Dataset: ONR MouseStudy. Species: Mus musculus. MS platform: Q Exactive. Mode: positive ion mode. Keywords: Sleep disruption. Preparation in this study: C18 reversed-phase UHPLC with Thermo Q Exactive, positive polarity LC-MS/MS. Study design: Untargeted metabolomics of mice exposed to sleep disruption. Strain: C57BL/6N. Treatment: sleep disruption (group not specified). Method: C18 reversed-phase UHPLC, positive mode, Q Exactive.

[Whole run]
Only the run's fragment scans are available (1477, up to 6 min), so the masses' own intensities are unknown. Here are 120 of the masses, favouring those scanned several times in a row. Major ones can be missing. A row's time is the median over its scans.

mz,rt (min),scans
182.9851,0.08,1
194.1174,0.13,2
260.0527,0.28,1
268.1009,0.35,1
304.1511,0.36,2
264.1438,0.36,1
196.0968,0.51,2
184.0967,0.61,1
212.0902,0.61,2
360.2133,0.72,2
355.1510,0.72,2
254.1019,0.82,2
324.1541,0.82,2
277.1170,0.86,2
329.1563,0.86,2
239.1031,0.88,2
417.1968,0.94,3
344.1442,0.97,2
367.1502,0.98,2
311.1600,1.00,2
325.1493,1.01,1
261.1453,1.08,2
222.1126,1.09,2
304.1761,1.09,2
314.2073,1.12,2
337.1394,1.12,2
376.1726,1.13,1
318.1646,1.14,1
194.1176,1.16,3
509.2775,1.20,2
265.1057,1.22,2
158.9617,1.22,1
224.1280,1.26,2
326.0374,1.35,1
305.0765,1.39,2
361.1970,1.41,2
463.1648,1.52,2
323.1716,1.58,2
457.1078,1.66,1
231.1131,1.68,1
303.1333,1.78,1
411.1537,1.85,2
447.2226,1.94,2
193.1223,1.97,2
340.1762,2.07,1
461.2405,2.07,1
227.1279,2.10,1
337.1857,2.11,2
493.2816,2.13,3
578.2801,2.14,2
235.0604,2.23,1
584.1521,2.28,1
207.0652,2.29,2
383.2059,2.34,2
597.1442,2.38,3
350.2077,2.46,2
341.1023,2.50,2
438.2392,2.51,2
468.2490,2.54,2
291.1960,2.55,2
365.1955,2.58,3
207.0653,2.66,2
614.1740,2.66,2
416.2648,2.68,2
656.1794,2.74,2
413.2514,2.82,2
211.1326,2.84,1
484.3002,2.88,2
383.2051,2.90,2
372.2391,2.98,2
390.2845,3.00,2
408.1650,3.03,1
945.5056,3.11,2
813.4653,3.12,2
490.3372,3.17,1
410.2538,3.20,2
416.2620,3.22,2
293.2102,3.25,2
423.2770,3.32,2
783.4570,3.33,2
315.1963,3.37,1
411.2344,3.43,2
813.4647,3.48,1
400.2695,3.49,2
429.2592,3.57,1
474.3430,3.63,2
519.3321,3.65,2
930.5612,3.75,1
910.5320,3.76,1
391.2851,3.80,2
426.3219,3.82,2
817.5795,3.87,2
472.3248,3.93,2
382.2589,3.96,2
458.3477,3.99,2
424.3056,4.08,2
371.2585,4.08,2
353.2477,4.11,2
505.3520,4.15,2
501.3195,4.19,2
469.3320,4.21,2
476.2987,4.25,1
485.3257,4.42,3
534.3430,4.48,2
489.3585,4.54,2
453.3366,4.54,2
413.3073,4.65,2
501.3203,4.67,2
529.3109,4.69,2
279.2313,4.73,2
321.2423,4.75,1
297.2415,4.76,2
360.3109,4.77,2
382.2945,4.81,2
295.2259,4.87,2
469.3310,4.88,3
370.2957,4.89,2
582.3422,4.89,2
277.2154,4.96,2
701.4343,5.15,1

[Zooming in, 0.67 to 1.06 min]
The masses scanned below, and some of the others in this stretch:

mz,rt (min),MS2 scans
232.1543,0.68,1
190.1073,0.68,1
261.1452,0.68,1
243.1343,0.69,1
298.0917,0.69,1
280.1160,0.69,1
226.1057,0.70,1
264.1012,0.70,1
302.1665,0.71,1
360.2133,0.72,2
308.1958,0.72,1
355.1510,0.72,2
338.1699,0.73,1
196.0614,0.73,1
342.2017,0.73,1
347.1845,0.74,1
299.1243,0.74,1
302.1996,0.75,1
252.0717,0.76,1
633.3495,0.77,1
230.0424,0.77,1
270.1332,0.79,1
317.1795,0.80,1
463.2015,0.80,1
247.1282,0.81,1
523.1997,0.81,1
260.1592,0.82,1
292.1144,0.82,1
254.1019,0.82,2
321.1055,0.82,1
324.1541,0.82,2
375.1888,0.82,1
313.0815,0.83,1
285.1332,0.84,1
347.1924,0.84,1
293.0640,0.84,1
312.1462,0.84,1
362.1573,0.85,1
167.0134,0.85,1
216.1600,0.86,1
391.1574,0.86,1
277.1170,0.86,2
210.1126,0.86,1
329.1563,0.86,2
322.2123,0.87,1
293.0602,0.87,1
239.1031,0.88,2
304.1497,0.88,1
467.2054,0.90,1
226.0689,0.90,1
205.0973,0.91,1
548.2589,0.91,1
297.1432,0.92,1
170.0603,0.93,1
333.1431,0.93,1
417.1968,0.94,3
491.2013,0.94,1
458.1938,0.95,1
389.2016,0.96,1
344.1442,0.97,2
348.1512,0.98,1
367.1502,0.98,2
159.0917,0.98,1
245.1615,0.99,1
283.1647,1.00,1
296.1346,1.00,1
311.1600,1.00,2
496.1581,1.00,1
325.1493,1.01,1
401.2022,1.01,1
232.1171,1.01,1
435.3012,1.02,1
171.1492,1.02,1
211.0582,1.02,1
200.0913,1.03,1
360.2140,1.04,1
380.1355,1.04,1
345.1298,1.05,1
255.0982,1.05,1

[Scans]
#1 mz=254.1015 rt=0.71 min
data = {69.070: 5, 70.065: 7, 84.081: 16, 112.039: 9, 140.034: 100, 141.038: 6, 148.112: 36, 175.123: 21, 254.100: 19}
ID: Ion C12H16NO5+, likely [M+H]+ of C12H15NO5; structure open.
Peaks:
- 69.070: C5H9+
- 70.065: C4H8N+
- 84.081: C5H10N+
- 112.039: C5H6NO2+
- 140.034: C6H6NO3+
- 148.112: C10H14N+
- 254.100: C12H16NO5+ (precursor)

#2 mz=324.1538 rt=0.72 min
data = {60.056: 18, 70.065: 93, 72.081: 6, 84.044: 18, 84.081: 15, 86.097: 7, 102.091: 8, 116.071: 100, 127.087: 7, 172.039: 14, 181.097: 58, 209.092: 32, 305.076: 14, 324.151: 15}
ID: Ion C15H22N3O5+, likely [M+H]+ of C15H21N3O5; structure open.
Structure candidates, most likely first:
- O=C1CCC(C(=O)N2CCCC2C(=O)N2CCCC2C(=O)O)N1 as [M+H]+ (in silico), p=0.23
- Glu-Pro-Pro, NC(CCC(=O)O)C(=O)N1CCCC1C(=O)N1CCCC1C(=O)O as [M+H-H2O]+, p=0.05
- none of these, p=0.72
Peaks:
- 70.065: C4H8N+
- 72.081: C4H10N+
- 84.044: C4H6NO+
- 84.081: C5H10N+
- 86.097: C5H12N+
- 102.091: C5H12NO+
- 116.071: C5H10NO2+
- 127.087: C6H11N2O+
- 172.039: C10H6NO2+
- 181.097: C9H13N2O2+
- 209.092: C10H13N2O3+

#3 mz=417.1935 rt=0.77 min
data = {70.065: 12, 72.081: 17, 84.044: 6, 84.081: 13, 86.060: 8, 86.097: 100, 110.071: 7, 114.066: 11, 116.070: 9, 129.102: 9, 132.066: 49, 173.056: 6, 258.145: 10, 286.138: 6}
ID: Small ions: 132.066 C5H10NO3+, 116.070 C5H10NO2+, 86.097 C5H12N+, 86.060 C4H8NO+, 84.081 C5H10N+, 84.044 C4H6NO+, 72.081 C4H10N+, 70.065 C4H8N+. Possible markers: 86.097 (leucine or isoleucine immonium).

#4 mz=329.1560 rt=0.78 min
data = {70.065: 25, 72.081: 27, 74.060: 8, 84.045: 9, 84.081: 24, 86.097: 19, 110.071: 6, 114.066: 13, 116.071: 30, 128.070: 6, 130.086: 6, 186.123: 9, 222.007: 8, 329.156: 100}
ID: Small ions: 116.071 C5H10NO2+, 110.071 C5H8N3+, 86.097 C5H12N+, 84.081 C5H10N+, 84.045 C4H6NO+, 74.060 C3H8NO+, 72.081 C4H10N+, 70.065 C4H8N+. Possible markers: 110.071 (histidine immonium), 86.097 (leucine or isoleucine immonium), 84.081 (lysine or pipecolate immonium).

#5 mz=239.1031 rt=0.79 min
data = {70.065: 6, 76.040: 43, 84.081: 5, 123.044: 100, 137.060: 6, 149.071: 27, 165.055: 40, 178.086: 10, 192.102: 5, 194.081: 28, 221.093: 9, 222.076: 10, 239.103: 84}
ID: Composition C11H15N2O4+; not identified further.
Peaks:
- 70.065: C4H8N+
- 76.040: C2H6NO2+
- 84.081: C5H10N+
- 123.044: C7H7O2+
- 137.060: C8H9O2+
- 149.071: C8H9N2O+
- 165.055: C9H9O3+
- 178.086: C10H12NO2+
- 194.081: C10H12NO3+
- 221.093: C11H13N2O3+
- 222.076: C11H12NO4+
- 239.103: C11H15N2O4+ (precursor)

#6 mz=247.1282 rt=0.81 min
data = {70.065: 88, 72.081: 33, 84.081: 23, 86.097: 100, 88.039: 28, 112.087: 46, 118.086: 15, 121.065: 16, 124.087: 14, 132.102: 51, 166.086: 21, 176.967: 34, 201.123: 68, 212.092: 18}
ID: Ion C10H19N2O5+, likely [M+H]+ of C10H18N2O5; structure open.
Structure candidates for C10H18N2O5 [M+H]+, most likely first:
- Asp-Ile, CCC(C)C(NC(=O)C(N)CC(=O)O)C(=O)O, p=0.10
- aspartylleucine, CC(C)CC(NC(=O)C(N)CC(=O)O)C(=O)O, p=0.06
- none of these, p=0.84
Peaks:
- 70.065: C4H8N+
- 72.081: C4H10N+
- 84.081: C5H10N+
- 86.097: C5H12N+
- 88.039: C3H6NO2+
- 118.086: C5H12NO2+
- 121.065: C8H9O+
- 132.102: C6H14NO2+
- 166.086: C9H12NO2+
- 201.123: C9H17N2O3+
- 212.092: C10H14NO4+

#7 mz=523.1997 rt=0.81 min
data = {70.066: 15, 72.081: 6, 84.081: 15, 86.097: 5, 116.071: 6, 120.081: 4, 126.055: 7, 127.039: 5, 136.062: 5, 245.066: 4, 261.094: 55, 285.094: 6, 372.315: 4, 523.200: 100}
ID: Small ions: 126.055 C6H8NO2+, 120.081 C8H10N+, 116.071 C5H10NO2+, 86.097 C5H12N+, 84.081 C5H10N+, 72.081 C4H10N+, 70.066 C4H8N+. Possible markers: 84.081 (lysine or pipecolate immonium), 70.066 (proline immonium).

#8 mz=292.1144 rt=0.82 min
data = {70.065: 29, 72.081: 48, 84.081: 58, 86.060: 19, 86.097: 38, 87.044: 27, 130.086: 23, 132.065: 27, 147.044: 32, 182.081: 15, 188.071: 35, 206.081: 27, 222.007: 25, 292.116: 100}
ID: Small ions: 132.065 C5H10NO3+, 87.044 C4H7O2+, 86.097 C5H12N+, 86.060 C4H8NO+, 84.081 C5H10N+, 72.081 C4H10N+, 70.065 C4H8N+. Possible markers: 86.097 (leucine or isoleucine immonium), 84.081 (lysine or pipecolate immonium), 70.065 (proline immonium).

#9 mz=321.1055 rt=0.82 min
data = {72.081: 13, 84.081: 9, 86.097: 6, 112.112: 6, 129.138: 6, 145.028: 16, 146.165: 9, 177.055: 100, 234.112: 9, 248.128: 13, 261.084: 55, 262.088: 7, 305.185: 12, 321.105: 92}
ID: Best ion formula, uncertain: C13H18N2NaO6+. Another ion of the same compound would help confirm this.
Peaks:
- 72.081: C4H10N+
- 84.081: C5H10N+
- 86.097: C5H12N+
- 112.112: C7H14N+
- 145.028: C9H5O2+
- 177.055: C10H9O3+
- 234.112: C13H16NO3+
- 261.084: C11H14N2NaO4+
- 321.105: C13H18N2NaO6+ (precursor)

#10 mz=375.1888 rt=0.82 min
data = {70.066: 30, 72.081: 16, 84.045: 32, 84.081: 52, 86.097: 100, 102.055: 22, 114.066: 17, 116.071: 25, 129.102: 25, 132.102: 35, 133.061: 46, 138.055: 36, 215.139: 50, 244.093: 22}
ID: Ion C15H27N4O7+, likely [M+H]+ of C15H26N4O7; structure open.
Peaks:
- 70.066: C4H8N+
- 72.081: C4H10N+
- 84.045: C4H6NO+
- 84.081: C5H10N+
- 86.097: C5H12N+
- 102.055: C4H8NO2+
- 114.066: C4H8N3O+
- 116.071: C5H10NO2+
- 129.102: C6H13N2O+
- 132.102: C6H14NO2+
- 133.061: C4H9N2O3+
- 138.055: C7H8NO2+
- 215.139: C10H19N2O3+
- 244.093: C9H14N3O5+

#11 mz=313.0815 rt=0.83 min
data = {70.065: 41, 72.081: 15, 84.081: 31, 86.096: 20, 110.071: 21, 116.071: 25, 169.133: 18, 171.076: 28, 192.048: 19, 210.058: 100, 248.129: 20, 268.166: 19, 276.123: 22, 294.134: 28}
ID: Small ions: 171.076 C7H11N2O3+, 116.071 C5H10NO2+, 86.096 C5H12N+, 84.081 C5H10N+, 72.081 C4H10N+, 70.065 C4H8N+. Possible markers: 86.096 (leucine or isoleucine immonium), 84.081 (lysine or pipecolate immonium), 70.065 (proline immonium).

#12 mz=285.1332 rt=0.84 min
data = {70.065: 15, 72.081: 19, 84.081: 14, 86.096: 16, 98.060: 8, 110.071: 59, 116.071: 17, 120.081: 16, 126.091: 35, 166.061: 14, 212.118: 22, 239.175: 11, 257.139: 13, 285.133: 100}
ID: Best ion formula, uncertain: C15H17N4O2+. This scan alone may not settle the call.
Structure candidates, most likely first:
- CYCLO(-HIS-PHE), O=C1NC(Cc2cnc[nH]2)C(=O)NC1Cc1ccccc1 as [M+H]+, p=0.34
- Phe-his, NC(Cc1ccccc1)C(=O)NC(Cc1cnc[nH]1)C(=O)O as [M+H-H2O]+, p=0.03
- none of these, p=0.63
Peaks:
- 70.065: C4H8N+
- 72.081: C4H10N+
- 84.081: C5H10N+
- 86.096: C5H12N+
- 98.060: C5H8NO+
- 110.071: C5H8N3+
- 116.071: C5H10NO2+
- 120.081: C8H10N+
- 126.091: C7H12NO+
- 166.061: C7H8N3O2+
- 212.118: C13H14N3+
- 257.139: C14H17N4O+
- 285.133: C15H17N4O2+ (precursor)

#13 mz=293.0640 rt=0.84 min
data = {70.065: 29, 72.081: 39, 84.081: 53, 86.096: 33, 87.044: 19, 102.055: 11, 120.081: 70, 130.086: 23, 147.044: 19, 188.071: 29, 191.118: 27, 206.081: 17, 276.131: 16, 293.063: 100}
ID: Small ions: 102.055 C4H8NO2+, 87.044 C4H7O2+, 86.096 C5H12N+, 84.081 C5H10N+, 72.081 C4H10N+, 70.065 C4H8N+. Possible markers: 86.096 (leucine or isoleucine immonium), 84.081 (lysine or pipecolate immonium), 70.065 (proline immonium).

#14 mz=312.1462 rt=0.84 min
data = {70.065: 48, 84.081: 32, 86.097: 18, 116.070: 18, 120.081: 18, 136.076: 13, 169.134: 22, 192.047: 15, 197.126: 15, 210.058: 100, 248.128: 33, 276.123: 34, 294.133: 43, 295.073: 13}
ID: Ion C15H22NO6+, likely [M+H]+ of C15H21NO6; structure open.
Peaks:
- 70.065: C4H8N+
- 84.081: C5H10N+
- 86.097: C5H12N+
- 116.070: C5H10NO2+
- 120.081: C8H10N+
- 136.076: C8H10NO+
- 248.128: C14H18NO3+
- 276.123: C15H18NO4+
- 294.133: C15H20NO5+

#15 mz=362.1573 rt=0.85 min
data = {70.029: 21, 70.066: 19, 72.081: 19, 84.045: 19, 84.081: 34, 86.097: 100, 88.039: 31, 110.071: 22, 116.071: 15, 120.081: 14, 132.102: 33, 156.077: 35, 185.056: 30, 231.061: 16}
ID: Best ion formula, uncertain: C14H24N3O8+. Another ion of the same compound would help confirm this.
Peaks:
- 70.029: C3H4NO+
- 70.066: C4H8N+
- 72.081: C4H10N+
- 84.045: C4H6NO+
- 84.081: C5H10N+
- 86.097: C5H12N+
- 88.039: C3H6NO2+
- 110.071: C5H8N3+
- 116.071: C5H10NO2+
- 120.081: C8H10N+
- 132.102: C6H14NO2+
- 156.077: C6H10N3O2+
- 185.056: C7H9N2O4+
- 231.061: C8H11N2O6+

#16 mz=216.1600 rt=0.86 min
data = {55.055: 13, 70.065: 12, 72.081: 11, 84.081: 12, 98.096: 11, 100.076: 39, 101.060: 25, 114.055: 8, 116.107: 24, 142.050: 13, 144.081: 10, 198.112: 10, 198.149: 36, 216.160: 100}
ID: Ion C11H22NO3+, likely [M+H]+ of C11H21NO3; structure open.
Peaks:
- 55.055: C4H7+
- 70.065: C4H8N+
- 72.081: C4H10N+
- 84.081: C5H10N+
- 98.096: C6H12N+
- 100.076: C5H10NO+
- 101.060: C5H9O2+
- 114.055: C5H8NO2+
- 116.107: C6H14NO+
- 198.149: C11H20NO2+
- 216.160: C11H22NO3+ (precursor)

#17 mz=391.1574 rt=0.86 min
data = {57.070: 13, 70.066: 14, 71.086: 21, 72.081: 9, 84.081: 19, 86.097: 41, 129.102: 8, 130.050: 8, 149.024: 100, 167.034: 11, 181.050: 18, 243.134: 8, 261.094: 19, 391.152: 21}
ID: Small ions: 130.050 C5H8NO3+, 86.097 C5H12N+, 84.081 C5H10N+, 72.081 C4H10N+, 71.086 C5H11+, 70.066 C4H8N+, 57.070 C4H9+. Possible markers: 86.097 (leucine or isoleucine immonium), 84.081 (lysine or pipecolate immonium).

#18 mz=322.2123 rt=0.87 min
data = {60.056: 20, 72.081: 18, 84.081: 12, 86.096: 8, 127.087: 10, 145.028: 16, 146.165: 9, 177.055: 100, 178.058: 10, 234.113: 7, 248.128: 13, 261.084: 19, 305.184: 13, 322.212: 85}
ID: Ion C17H28N3O3+, likely [M+H]+ of C17H27N3O3; structure open.
Peaks:
- 72.081: C4H10N+
- 84.081: C5H10N+
- 86.096: C5H12N+
- 127.087: C6H11N2O+
- 145.028: C9H5O2+
- 146.165: C7H20N3+
- 177.055: C10H9O3+
- 234.113: C13H16NO3+
- 248.128: C14H18NO3+
- 305.184: C17H25N2O3+
- 322.212: C17H28N3O3+ (precursor)

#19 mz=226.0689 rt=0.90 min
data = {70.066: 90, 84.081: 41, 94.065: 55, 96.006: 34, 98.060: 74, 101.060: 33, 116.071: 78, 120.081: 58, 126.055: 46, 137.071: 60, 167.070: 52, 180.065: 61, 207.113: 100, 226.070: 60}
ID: Small ions: 116.071 C5H10NO2+, 94.065 C6H8N+, 84.081 C5H10N+, 70.066 C4H8N+. Possible markers: 84.081 (lysine or pipecolate immonium), 70.066 (proline immonium).

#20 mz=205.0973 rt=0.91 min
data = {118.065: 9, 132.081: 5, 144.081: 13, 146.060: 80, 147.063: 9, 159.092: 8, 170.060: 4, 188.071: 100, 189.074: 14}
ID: C11H12N2O2, seen as [M+H]+. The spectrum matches Tryptophan, NC(Cc1c[nH]c2ccccc12)C(=O)O (MSI level 2). The spectrum does not separate it from O=C(O)CNCc1c[nH]c2ccccc12.
Peaks:
- 118.065: C8H8N+
- 132.081: C9H10N+
- 144.081: C10H10N+
- 146.060: C9H8NO+
- 159.092: C10H11N2+
- 170.060: C11H8NO+
- 188.071: C11H10NO2+

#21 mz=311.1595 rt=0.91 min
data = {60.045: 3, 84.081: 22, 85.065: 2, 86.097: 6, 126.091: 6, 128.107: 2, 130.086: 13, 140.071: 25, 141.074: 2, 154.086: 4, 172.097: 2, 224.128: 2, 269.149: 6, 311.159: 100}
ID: Ion C15H23N2O5+, likely [M+H]+ of C15H22N2O5; structure open.
Structure candidates for C15H22N2O5 [M+H]+, most likely first:
- COc1cn(CCCCC(NC(C)=O)C(=O)O)c(C)cc1=O (in silico), p=0.07
- CCc1c(O)c(=O)ccn1CCCCC(NC(C)=O)C(=O)O (in silico), p=0.03
- none of these, p=0.90
Peaks:
- 60.045: C2H6NO+
- 84.081: C5H10N+
- 85.065: C5H9O+
- 86.097: C5H12N+
- 126.091: C7H12NO+
- 128.107: C7H14NO+
- 130.086: C6H12NO2+
- 140.071: C7H10NO2+
- 154.086: C8H12NO2+
- 172.097: C8H14NO3+
- 224.128: C12H18NO3+
- 269.149: C13H21N2O4+
- 311.159: C15H23N2O5+ (precursor)

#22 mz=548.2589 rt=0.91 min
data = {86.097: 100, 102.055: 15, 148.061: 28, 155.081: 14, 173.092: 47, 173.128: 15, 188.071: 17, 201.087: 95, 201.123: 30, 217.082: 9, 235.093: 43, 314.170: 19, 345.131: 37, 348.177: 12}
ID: Ion C22H38N5O11+, likely [M+H]+ of C22H37N5O11; structure open.
Peaks:
- 86.097: C5H12N+
- 102.055: C4H8NO2+
- 148.061: C5H10NO4+
- 155.081: C7H11N2O2+
- 173.092: C7H13N2O3+
- 173.128: C8H17N2O2+
- 188.071: C11H10NO2+
- 201.087: C8H13N2O4+
- 201.123: C9H17N2O3+
- 217.082: C8H13N2O5+
- 235.093: C8H15N2O6+
- 314.170: C14H24N3O5+
- 348.177: C14H26N3O7+

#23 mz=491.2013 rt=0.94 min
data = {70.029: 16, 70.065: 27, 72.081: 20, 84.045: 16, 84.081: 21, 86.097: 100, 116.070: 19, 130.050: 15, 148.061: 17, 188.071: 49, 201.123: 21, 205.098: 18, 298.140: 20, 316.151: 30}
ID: Ion C19H31N4O11+, likely [M+H]+ of C19H30N4O11; structure open.
Structure candidates for C19H30N4O11 [M+H]+, most likely first:
- CC(C)CC(NC(=O)C(CC(=O)O)NC(=O)C(N)CC(=O)O)C(=O)NC(CCC(=O)O)C(=O)O (in silico), p=0.07
- Asp-Leu-Glu-Asp, CC(C)CC(NC(=O)C(N)CC(=O)O)C(=O)NC(CCC(=O)O)C(=O)NC(CC(=O)O)C(=O)O, p=0.03
- none of these, p=0.90
Peaks:
- 70.029: C3H4NO+
- 70.065: C4H8N+
- 72.081: C4H10N+
- 84.045: C4H6NO+
- 84.081: C5H10N+
- 86.097: C5H12N+
- 116.070: C5H10NO2+
- 130.050: C5H8NO3+
- 148.061: C5H10NO4+
- 188.071: C11H10NO2+
- 201.123: C9H17N2O3+
- 205.098: C11H13N2O2+
- 298.140: C13H20N3O5+
- 316.151: C13H22N3O6+

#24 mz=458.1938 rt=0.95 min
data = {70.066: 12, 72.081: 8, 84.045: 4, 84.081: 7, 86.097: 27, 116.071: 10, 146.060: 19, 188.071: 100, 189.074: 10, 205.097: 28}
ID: Small ions: 116.071 C5H10NO2+, 86.097 C5H12N+, 84.081 C5H10N+, 72.081 C4H10N+, 70.066 C4H8N+. Possible markers: 86.097 (leucine or isoleucine immonium).

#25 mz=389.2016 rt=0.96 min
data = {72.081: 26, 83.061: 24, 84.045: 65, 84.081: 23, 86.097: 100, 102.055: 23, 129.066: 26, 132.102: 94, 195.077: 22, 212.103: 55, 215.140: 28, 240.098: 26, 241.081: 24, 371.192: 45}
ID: Ion C16H29N4O7+, likely [M+H]+ of C16H28N4O7; structure open.
Structure candidates for C16H28N4O7 [M+H]+, most likely first:
- Gln-Glu-Leu, CC(C)CC(NC(=O)C(CCC(=O)O)NC(=O)C(N)CCC(N)=O)C(=O)O, p=0.34
- Gln-Glu-Ile, CCC(C)C(NC(=O)C(CCC(=O)O)NC(=O)C(N)CCC(N)=O)C(=O)O, p=0.09
- Glu-Gln-Leu, CC(C)CC(NC(=O)C(CCC(N)=O)NC(=O)C(N)CCC(=O)O)C(=O)O, p=0.08
- none of these, p=0.49
Peaks:
- 72.081: C4H10N+
- 83.061: C4H7N2+
- 84.045: C4H6NO+
- 84.081: C5H10N+
- 86.097: C5H12N+
- 102.055: C4H8NO2+
- 129.066: C5H9N2O2+
- 132.102: C6H14NO2+
- 195.077: C9H11N2O3+
- 212.103: C9H14N3O3+
- 215.140: C10H19N2O3+
- 240.098: C10H14N3O4+
- 241.081: C10H13N2O5+
- 371.192: C16H27N4O6+

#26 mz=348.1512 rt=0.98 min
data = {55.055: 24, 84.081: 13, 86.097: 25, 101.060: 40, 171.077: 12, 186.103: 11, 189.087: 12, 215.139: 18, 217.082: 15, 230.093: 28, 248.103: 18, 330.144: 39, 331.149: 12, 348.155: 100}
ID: Small ions: 86.097 C5H12N+, 84.081 C5H10N+, 55.055 C4H7+. Possible markers: 86.097 (leucine or isoleucine immonium), 84.081 (lysine or pipecolate immonium).

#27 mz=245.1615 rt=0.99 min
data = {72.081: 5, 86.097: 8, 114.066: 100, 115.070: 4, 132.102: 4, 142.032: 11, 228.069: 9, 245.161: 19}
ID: Ion C10H21N4O3+, likely [M+H]+ of C10H20N4O3; structure open.
Structure candidates for C10H20N4O3 [M+H]+, most likely first:
- CCC(C)C(NC(=O)CN(C)C(=N)N)C(=O)O, p=0.16
- CC(C)CC(NC(=O)CN(C)C(=N)N)C(=O)O, p=0.11
- none of these, p=0.73
Peaks:
- 72.081: C4H10N+
- 86.097: C5H12N+
- 114.066: C4H8N3O+
- 132.102: C6H14NO2+
- 245.161: C10H21N4O3+ (precursor)

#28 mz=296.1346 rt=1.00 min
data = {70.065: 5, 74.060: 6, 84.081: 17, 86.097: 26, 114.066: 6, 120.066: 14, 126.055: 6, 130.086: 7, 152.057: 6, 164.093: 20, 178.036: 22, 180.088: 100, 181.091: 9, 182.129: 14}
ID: Ion C12H18N5O4+, likely [M+H]+ of C12H17N5O4; structure open.
Structure candidates for C12H17N5O4 [M+H]+, most likely first:
- CCN=C1N=C2C(N=CN2C2CC(O)C(CO)O2)C(=O)N1, p=0.07
- O6-Ethyl-deoxyguanosine, CCOc1nc(N)nc2c1ncn2C1CC(O)C(CO)O1, p=0.03
- none of these, p=0.90
Peaks:
- 70.065: C4H8N+
- 74.060: C3H8NO+
- 84.081: C5H10N+
- 86.097: C5H12N+
- 114.066: C4H8N3O+
- 120.066: C4H10NO3+
- 126.055: C6H8NO2+
- 130.086: C6H12NO2+
- 152.057: C5H6N5O+
- 164.093: C7H10N5+
- 178.036: C6H4N5O2+
- 180.088: C7H10N5O+
- 182.129: C9H16N3O+

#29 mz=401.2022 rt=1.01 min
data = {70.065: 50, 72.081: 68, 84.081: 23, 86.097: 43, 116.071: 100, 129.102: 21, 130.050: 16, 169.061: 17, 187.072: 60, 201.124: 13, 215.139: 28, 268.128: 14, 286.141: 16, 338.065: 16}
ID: Ion C17H29N4O7+, likely [M+H]+ of C17H28N4O7; structure open.
Structure candidates for C17H28N4O7 [M+H]+, most likely first:
- CC(C)C(NC(=O)CNC(=O)C(N)CCC(=O)O)C(=O)N1CCCC1C(=O)O (in silico), p=0.16
- none of these, p=0.84
Peaks:
- 70.065: C4H8N+
- 72.081: C4H10N+
- 84.081: C5H10N+
- 86.097: C5H12N+
- 116.071: C5H10NO2+
- 129.102: C6H13N2O+
- 130.050: C5H8NO3+
- 169.061: C7H9N2O3+
- 187.072: C7H11N2O4+
- 201.124: C9H17N2O3+
- 215.139: C10H19N2O3+
- 268.128: C12H18N3O4+

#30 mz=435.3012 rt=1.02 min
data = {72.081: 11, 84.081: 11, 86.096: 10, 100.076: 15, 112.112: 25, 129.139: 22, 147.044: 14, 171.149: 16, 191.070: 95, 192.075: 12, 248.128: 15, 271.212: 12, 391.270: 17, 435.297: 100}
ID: Small ions: 129.139 C7H17N2+, 112.112 C7H14N+, 86.096 C5H12N+, 84.081 C5H10N+, 72.081 C4H10N+.

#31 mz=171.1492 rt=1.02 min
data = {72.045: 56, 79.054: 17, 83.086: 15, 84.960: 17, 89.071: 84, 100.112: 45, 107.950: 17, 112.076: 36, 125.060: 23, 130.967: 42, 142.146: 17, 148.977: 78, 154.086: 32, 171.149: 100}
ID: Ion C9H19N2O+, likely [M+H]+ of C9H18N2O; structure open.

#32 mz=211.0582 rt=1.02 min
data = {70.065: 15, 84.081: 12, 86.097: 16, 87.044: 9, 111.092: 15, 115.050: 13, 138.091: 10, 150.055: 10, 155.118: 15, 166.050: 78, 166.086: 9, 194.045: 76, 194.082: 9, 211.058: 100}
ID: Small ions: 115.050 C4H7N2O2+, 87.044 C4H7O2+.

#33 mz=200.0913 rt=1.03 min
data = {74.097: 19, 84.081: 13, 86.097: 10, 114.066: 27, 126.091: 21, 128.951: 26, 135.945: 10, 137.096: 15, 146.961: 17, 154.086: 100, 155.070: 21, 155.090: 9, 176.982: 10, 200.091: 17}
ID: Composition C9H14NO4+; not identified further.
Structure candidates for C9H13NO4 [M+H]+, most likely first:
- 1-(2-oxopropanoyl)piperidine-2-carboxylic acid, CC(=O)C(=O)N1CCCCC1C(=O)O, p=0.14
- none of these, p=0.86
Peaks:
- 84.081: C5H10N+
- 86.097: C5H12N+
- 126.091: C7H12NO+
- 154.086: C8H12NO2+
- 155.070: C8H11O3+
- 200.091: C9H14NO4+ (precursor)

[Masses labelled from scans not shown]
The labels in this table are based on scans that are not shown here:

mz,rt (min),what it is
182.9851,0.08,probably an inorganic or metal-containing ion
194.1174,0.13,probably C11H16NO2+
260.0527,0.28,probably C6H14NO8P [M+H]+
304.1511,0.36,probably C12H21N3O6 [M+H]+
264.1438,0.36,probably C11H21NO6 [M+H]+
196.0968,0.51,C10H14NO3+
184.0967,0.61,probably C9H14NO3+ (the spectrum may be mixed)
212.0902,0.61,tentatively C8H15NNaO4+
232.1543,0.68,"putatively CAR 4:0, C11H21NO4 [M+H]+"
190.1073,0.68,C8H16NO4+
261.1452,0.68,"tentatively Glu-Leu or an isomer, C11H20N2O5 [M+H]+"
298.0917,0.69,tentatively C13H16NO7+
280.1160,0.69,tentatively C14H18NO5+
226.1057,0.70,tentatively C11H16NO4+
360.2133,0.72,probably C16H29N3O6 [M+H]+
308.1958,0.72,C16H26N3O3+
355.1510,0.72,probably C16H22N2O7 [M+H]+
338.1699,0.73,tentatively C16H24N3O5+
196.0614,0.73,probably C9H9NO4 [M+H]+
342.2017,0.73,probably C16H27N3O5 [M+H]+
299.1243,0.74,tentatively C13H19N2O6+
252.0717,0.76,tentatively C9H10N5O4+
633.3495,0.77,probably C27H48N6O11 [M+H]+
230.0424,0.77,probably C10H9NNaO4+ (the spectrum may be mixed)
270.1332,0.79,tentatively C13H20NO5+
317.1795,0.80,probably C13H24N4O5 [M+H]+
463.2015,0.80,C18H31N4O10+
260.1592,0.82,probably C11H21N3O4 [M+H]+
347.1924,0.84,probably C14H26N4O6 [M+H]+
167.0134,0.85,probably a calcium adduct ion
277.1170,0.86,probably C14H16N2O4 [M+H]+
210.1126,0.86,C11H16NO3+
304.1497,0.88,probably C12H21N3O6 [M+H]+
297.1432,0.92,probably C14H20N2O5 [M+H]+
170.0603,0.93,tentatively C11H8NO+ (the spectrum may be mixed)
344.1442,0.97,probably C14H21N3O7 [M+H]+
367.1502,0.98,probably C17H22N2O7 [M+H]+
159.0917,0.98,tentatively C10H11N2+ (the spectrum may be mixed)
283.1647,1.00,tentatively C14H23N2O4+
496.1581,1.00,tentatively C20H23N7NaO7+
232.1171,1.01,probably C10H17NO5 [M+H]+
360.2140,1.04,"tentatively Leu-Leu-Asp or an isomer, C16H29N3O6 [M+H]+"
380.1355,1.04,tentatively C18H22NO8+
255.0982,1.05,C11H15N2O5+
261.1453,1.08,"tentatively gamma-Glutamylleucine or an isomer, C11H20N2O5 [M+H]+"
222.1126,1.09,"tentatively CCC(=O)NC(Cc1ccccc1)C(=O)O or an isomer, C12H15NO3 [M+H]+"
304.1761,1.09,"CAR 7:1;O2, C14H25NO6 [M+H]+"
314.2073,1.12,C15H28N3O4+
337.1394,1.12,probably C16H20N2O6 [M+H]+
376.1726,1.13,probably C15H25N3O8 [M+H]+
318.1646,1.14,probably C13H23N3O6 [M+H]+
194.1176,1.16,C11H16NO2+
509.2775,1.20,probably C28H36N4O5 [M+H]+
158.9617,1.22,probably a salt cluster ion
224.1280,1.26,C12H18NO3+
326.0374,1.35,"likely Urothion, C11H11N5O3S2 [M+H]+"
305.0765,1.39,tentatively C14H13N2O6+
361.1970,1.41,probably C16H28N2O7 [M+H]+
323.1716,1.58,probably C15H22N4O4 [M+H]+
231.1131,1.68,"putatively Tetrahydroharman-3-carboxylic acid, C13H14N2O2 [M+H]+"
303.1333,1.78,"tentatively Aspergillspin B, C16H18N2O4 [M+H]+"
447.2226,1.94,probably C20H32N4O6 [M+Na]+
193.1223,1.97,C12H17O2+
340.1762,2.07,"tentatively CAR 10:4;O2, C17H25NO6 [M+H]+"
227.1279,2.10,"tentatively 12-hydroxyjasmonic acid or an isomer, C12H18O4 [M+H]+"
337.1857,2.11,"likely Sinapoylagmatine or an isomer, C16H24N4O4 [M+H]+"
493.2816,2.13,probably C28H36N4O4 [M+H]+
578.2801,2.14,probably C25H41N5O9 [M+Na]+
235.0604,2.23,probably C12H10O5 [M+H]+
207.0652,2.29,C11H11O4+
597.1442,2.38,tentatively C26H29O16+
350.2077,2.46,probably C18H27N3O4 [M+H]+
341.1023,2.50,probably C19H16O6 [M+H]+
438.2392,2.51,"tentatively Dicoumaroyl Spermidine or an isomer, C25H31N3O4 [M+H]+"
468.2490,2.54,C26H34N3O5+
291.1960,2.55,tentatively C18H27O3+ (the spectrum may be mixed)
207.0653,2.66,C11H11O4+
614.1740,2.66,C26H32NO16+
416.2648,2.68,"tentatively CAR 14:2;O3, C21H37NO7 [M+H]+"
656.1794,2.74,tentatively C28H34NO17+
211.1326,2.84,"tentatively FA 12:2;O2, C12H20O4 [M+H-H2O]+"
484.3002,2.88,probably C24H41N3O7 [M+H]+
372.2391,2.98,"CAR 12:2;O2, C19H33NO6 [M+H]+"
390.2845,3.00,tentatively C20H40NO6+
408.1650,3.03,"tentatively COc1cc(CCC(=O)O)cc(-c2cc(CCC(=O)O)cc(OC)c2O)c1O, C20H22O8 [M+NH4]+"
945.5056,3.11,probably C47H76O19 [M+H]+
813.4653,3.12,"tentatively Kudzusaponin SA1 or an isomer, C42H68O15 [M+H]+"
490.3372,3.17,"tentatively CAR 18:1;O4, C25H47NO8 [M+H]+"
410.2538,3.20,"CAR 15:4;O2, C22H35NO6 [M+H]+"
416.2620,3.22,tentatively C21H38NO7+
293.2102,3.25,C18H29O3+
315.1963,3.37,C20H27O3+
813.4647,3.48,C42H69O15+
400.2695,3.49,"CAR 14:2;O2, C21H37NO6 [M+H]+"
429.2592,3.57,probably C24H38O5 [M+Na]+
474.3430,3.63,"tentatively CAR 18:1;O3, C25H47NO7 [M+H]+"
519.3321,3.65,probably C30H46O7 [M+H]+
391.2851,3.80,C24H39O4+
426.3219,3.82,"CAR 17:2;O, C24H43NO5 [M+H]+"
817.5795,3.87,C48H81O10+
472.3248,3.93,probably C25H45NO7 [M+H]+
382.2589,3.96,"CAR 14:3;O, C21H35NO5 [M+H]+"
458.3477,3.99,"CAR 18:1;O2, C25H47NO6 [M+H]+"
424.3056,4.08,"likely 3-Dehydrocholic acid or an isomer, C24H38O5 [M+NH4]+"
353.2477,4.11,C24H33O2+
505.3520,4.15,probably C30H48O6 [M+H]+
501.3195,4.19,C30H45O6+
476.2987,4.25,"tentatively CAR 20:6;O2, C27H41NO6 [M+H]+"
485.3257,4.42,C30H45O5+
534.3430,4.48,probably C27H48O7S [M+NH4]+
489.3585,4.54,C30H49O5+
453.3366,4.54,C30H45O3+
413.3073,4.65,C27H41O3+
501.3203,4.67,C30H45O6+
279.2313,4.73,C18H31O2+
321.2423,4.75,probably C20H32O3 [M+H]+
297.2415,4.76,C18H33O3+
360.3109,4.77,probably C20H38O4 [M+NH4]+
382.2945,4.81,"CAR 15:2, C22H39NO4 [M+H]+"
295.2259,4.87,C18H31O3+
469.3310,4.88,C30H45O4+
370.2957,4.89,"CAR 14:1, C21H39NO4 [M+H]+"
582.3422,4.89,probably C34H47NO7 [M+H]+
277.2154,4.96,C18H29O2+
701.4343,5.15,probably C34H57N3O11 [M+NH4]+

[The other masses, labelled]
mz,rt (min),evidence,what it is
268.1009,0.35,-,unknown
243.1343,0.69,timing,probably [M+H-H2O]+ of the molecule that gives 261.1452 (tentatively Glu-Leu or an isomer)
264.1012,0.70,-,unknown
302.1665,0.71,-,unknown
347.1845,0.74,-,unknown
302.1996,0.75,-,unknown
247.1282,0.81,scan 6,probably C10H18N2O5 [M+H]+
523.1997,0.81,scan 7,unknown
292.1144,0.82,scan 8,unknown
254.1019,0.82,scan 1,probably C12H15NO5 [M+H]+
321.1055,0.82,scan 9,tentatively C13H18N2NaO6+
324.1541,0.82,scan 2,probably C15H21N3O5 [M+H]+
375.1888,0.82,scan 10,probably C15H26N4O7 [M+H]+
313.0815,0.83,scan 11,unknown
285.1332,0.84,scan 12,tentatively C15H17N4O2+
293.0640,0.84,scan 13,unknown
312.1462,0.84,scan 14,probably C15H21NO6 [M+H]+
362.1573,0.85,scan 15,tentatively C14H24N3O8+
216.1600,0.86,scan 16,probably C11H21NO3 [M+H]+
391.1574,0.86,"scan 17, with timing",probably [M+2Na-H]+ of the molecule that gives 347.1924 (C14H26N4O6)
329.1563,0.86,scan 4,unknown
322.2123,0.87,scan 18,probably C17H27N3O3 [M+H]+
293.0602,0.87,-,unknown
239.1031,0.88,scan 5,C11H15N2O4+
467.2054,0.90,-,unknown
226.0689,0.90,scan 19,unknown
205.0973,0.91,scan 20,"putatively Tryptophan or an isomer, C11H12N2O2 [M+H]+"
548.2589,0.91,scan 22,probably C22H37N5O11 [M+H]+
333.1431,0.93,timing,probably [M+Na]+ of the molecule that gives 311.1600 (C15H22N2O5)
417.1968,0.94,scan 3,unknown
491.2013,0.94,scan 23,probably C19H30N4O11 [M+H]+
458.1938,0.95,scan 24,unknown
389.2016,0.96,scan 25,probably C16H28N4O7 [M+H]+
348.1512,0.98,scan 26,unknown
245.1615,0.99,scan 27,probably C10H20N4O3 [M+H]+
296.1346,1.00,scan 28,probably C12H17N5O4 [M+H]+
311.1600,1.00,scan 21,probably C15H22N2O5 [M+H]+
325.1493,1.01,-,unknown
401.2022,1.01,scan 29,probably C17H28N4O7 [M+H]+
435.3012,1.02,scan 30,unknown
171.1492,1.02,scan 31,probably C9H18N2O [M+H]+
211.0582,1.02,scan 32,unknown
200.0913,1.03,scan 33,C9H14NO4+
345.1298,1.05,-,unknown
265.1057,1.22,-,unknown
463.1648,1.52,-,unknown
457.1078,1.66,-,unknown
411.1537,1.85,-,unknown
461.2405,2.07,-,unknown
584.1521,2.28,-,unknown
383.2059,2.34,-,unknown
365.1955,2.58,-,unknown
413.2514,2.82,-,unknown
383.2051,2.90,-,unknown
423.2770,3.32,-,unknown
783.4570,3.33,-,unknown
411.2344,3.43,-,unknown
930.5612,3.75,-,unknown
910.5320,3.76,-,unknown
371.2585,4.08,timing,probably [M+H-2H2O]+ of the molecule that gives 424.3056 (likely 3-Dehydrocholic acid or an isomer)
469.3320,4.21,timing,probably [M+H-2H2O]+ of the molecule that gives 505.3520 (C30H48O6)
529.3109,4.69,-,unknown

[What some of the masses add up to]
- At 0.68 min, 2 masses probably come from one molecule, tentatively Glu-Leu or an isomer (C11H20N2O5): 261.1452 [M+H]+ and 243.1343 [M+H-H2O]+.
- At 0.84 min, 2 masses probably come from one molecule, C14H26N4O6: 347.1924 [M+H]+ and 391.1574 [M+2Na-H]+.
- At 1.00 min, 2 masses probably come from one molecule, C15H22N2O5: 311.1600 [M+H]+ and 333.1431 [M+Na]+.
- At 4.08 min, 2 masses probably come from one molecule, likely 3-Dehydrocholic acid or an isomer (C24H38O5): 424.3056 [M+NH4]+ and 371.2585 [M+H-2H2O]+.
- At 4.15 min, 2 masses probably come from one molecule, C30H48O6: 505.3520 [M+H]+ and 469.3320 [M+H-2H2O]+.